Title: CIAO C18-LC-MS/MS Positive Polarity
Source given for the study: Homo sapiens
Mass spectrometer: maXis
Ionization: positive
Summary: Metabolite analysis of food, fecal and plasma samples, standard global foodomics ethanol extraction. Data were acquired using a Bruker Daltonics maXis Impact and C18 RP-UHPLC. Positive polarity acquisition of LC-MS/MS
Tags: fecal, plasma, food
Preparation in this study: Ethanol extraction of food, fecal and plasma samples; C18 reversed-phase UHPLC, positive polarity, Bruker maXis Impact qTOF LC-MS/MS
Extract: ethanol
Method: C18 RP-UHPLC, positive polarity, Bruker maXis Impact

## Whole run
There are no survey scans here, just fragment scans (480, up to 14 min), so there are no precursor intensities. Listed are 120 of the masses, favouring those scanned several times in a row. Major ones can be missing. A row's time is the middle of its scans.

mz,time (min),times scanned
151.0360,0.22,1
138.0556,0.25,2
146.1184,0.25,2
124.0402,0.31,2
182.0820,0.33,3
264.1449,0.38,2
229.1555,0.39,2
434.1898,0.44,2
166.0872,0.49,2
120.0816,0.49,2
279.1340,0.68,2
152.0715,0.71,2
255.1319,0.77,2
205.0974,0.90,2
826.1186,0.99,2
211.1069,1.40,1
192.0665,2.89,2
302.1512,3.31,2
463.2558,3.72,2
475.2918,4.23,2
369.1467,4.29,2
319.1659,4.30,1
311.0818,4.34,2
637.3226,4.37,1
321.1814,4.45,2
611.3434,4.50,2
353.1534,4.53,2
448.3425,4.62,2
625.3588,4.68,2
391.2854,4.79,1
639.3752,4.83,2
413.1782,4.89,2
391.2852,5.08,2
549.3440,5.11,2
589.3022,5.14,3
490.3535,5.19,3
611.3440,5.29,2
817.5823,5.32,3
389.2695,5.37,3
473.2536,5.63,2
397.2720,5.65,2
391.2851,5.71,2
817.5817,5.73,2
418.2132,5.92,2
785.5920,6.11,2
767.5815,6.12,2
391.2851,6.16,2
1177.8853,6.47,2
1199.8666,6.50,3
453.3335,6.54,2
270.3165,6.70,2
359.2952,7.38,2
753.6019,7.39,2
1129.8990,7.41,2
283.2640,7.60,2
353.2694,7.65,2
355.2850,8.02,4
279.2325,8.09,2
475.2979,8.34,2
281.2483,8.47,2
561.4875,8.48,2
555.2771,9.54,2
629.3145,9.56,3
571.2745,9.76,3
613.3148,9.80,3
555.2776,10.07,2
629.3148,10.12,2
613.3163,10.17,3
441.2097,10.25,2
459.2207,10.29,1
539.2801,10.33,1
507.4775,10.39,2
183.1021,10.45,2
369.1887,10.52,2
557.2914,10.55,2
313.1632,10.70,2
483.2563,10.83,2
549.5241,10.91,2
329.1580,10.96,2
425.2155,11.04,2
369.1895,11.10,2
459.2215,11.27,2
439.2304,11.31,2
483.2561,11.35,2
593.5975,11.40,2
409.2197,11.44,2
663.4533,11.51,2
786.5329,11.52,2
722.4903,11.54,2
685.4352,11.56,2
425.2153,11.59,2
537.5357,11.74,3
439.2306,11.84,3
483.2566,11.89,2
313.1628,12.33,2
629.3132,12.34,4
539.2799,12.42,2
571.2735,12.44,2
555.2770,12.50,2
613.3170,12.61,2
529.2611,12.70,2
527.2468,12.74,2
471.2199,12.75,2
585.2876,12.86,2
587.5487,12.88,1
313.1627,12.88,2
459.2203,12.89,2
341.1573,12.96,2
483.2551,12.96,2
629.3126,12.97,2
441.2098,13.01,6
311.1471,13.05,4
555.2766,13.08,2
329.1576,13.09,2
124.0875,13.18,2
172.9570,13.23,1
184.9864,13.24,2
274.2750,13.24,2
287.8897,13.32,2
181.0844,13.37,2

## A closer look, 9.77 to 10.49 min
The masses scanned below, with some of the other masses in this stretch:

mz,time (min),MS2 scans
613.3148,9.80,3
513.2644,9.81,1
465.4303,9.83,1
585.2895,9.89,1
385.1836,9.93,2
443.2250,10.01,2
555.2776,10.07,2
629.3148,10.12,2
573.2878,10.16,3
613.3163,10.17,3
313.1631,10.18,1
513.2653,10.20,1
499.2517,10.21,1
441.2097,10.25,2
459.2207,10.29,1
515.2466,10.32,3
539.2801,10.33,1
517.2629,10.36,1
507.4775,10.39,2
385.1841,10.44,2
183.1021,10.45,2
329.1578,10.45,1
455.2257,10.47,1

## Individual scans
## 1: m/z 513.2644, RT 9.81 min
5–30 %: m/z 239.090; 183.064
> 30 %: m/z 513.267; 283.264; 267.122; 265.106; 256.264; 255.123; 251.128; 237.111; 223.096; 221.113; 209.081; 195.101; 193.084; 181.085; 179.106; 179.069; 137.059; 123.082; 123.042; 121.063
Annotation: No annotation.

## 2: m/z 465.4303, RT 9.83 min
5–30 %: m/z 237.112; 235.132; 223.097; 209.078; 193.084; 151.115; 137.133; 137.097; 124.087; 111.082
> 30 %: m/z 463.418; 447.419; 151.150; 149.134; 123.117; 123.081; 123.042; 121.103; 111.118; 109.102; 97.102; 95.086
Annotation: Tentative composition C30H57O3+.

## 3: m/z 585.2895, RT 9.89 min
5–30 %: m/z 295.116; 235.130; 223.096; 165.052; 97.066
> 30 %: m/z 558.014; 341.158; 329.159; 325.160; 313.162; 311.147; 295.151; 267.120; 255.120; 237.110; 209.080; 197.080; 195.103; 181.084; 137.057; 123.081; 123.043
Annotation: By mass alone: 97.066 C6H9O+.

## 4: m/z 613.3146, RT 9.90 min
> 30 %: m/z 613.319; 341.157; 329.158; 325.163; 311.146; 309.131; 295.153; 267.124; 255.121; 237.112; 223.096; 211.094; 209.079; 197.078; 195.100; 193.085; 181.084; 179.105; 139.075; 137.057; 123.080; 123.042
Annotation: No confident match or formula.

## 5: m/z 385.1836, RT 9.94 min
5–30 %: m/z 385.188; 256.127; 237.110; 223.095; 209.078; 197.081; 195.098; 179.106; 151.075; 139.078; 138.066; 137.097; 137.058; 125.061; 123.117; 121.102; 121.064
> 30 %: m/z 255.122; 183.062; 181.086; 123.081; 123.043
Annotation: By mass alone: 138.066 C6H8N3O+, 125.061 C7H9O2+. Tentative formulas, best first: C15H25N6O6+ 0.10.

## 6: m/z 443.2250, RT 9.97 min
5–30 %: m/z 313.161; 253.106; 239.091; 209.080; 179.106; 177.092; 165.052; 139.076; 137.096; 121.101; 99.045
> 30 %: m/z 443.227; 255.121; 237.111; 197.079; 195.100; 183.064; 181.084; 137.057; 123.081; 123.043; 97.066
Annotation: Likely formula C20H36O9 ([M+Na]+, ion C20H36NaO9+).
Peak formulas, by exact mass: 97.066 C6H9O+; 99.045 C5H7O2+; 139.076 C8H11O2+; 177.092 C11H13O2+; 181.084 C8H14NaO3+; 183.064 C7H12NaO4+; 239.091 C10H16NaO5+; 253.106 C11H18NaO5+; 443.227 precursor

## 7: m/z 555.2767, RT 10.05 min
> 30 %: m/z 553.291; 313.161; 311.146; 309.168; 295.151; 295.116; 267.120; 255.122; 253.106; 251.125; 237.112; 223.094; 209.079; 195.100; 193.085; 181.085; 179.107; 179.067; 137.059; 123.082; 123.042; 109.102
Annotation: By mass alone: 109.102 C8H13+.

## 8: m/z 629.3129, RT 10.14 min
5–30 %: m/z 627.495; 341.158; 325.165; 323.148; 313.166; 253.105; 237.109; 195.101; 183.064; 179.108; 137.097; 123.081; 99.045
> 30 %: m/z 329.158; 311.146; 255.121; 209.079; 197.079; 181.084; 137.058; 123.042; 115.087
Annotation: By mass alone: 115.087 C5H11N2O+, 99.045 C5H7O2+.

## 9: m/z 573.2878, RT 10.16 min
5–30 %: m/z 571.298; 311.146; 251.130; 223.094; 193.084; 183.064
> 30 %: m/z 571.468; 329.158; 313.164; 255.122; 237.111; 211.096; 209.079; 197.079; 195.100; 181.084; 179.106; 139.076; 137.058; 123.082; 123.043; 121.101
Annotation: Tentative formulas, best first: C26H46NaO12+ 0.14.

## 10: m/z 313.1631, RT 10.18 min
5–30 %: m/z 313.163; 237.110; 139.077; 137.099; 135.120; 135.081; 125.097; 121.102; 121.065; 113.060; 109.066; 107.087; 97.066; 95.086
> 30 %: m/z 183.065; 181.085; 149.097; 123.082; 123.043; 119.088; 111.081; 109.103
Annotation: Tentative composition C14H26NaO6+. This spectrum alone may not be enough to confirm it.
Peak formulas, by exact mass: 95.086 C7H11+; 97.066 C6H9O+; 107.087 C8H11+; 109.066 C7H9O+; 109.103 C8H13+; 111.081 C7H11O+; 113.060 C6H9O2+; 121.065 C8H9O+; 125.097 C8H13O+; 135.081 C9H11O+; 149.097 C10H13O+; 181.085 C8H14NaO3+; 183.065 C7H12NaO4+; 313.163 precursor

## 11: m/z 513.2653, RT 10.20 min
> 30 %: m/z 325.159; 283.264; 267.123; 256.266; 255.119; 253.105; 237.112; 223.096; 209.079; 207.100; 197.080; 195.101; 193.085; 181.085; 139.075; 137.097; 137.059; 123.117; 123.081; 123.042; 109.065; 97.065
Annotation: By mass alone: 123.117 C9H15+.

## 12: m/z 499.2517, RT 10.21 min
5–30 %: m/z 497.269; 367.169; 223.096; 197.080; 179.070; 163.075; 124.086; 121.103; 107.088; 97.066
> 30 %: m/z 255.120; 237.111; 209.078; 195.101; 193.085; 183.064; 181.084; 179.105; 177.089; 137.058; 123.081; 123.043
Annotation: Tentative composition C23H40NaO10+.
Peak formulas, by exact mass: 97.066 C6H9O+; 163.075 C8H12NaO2+; 177.089 C9H14NaO2+; 181.084 C8H14NaO3+; 183.064 C7H12NaO4+; 193.085 C9H14NaO3+; 223.096 C10H16NaO4+

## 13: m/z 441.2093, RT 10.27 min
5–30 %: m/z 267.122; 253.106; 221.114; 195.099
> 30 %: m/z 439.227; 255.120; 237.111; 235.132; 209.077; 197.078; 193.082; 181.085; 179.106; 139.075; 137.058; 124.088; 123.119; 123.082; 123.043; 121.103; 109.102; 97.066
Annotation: Likely formula C20H34O9 ([M+Na]+, ion C20H34NaO9+). A better scan would help confirm this.
Peak formulas, by exact mass: 97.066 C6H9O+; 109.102 C8H13+; 181.085 C8H14NaO3+; 235.132 C12H20NaO3+; 253.106 C11H18NaO5+; 267.122 C12H20NaO5+

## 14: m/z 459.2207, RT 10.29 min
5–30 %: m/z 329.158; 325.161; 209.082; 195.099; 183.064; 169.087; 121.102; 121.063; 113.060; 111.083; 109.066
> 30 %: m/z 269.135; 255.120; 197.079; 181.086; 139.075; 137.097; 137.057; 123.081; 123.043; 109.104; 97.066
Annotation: Tentative composition C20H36NaO10+. This ion alone may not settle the call.
Peak formulas, by exact mass: 109.066 C7H9O+; 113.060 C6H9O2+; 121.063 C6H10NaO+; 139.075 C8H11O2+; 169.087 C9H13O3+; 183.064 C7H12NaO4+; 329.158 C14H26NaO7+

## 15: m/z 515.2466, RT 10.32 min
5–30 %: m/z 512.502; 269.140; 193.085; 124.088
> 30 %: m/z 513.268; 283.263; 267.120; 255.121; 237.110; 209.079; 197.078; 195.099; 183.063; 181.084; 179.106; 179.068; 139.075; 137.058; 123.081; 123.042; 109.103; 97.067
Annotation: Tentative composition C21H35N6O9+. This spectrum alone may not be enough to confirm it.
Peak formulas, by exact mass: 109.103 C8H13+; 124.088 C6H10N3+; 139.075 C6H9N3O+•; 181.084 C6H9N6O+; 183.063 C4H11N2O6+; 193.085 C7H9N6O+; 283.263 C14H31N6+

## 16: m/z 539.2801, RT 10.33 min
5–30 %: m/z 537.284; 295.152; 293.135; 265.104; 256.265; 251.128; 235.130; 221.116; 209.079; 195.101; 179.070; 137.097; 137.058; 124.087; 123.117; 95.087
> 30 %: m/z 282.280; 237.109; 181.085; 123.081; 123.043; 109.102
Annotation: By mass alone: 123.117 C9H15+, 109.102 C8H13+, 95.087 C7H11+.

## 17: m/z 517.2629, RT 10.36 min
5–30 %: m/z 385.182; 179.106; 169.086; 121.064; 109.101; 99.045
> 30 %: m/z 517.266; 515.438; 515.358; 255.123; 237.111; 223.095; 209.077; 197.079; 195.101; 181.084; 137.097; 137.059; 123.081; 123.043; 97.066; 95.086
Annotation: By mass alone: 109.101 C8H13+, 99.045 C5H7O2+, 97.066 C6H9O+, 95.086 C7H11+.

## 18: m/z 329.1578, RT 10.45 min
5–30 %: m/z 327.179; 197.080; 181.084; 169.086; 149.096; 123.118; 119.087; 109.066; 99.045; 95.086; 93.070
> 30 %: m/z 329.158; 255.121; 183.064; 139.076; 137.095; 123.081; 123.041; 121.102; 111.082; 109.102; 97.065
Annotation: By mass alone: 123.118 C9H15+, 111.082 C7H11O+, 109.102 C8H13+, 109.066 C7H9O+, 99.045 C5H7O2+, 97.065 C6H9O+, 95.086 C7H11+, 93.070 C7H9+.

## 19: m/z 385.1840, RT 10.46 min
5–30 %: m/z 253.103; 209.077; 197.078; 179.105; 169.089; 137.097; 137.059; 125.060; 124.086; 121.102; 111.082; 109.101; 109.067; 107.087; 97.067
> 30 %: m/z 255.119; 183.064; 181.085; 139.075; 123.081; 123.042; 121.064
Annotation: Tentative composition C17H30NaO8+. This ion alone may not settle the call.
Peak formulas, by exact mass: 107.087 C8H11+; 109.101 C8H13+; 111.082 C7H11O+; 121.064 C6H10NaO+; 125.060 C7H9O2+; 181.085 C8H14NaO3+; 183.064 C7H12NaO4+

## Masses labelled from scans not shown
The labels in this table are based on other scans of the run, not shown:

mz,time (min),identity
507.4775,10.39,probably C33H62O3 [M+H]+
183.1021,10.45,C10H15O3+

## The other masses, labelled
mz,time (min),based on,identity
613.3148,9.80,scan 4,unknown
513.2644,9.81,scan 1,unknown
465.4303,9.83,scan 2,tentatively C30H57O3+
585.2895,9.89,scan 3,unknown
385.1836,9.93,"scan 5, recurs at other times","unknown (perhaps background, or a peak's tail)"
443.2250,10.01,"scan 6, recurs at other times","probably C20H36O9 [M+Na]+ (perhaps background, or a peak's tail)"
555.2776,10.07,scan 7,unknown
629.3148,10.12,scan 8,unknown
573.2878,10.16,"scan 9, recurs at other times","unknown (perhaps background, or a peak's tail)"
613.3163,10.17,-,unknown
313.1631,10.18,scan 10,tentatively C14H26NaO6+
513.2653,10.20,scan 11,unknown
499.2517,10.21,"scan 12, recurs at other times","tentatively C23H40NaO10+ (perhaps background, or a peak's tail)"
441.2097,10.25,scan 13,probably C20H34O9 [M+Na]+
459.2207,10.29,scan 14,tentatively C20H36NaO10+
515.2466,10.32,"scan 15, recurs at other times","tentatively C21H35N6O9+ (perhaps background, or a peak's tail)"
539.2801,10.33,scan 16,unknown
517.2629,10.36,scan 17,unknown
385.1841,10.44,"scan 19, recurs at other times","tentatively C17H30NaO8+ (perhaps background, or a peak's tail)"
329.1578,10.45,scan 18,unknown
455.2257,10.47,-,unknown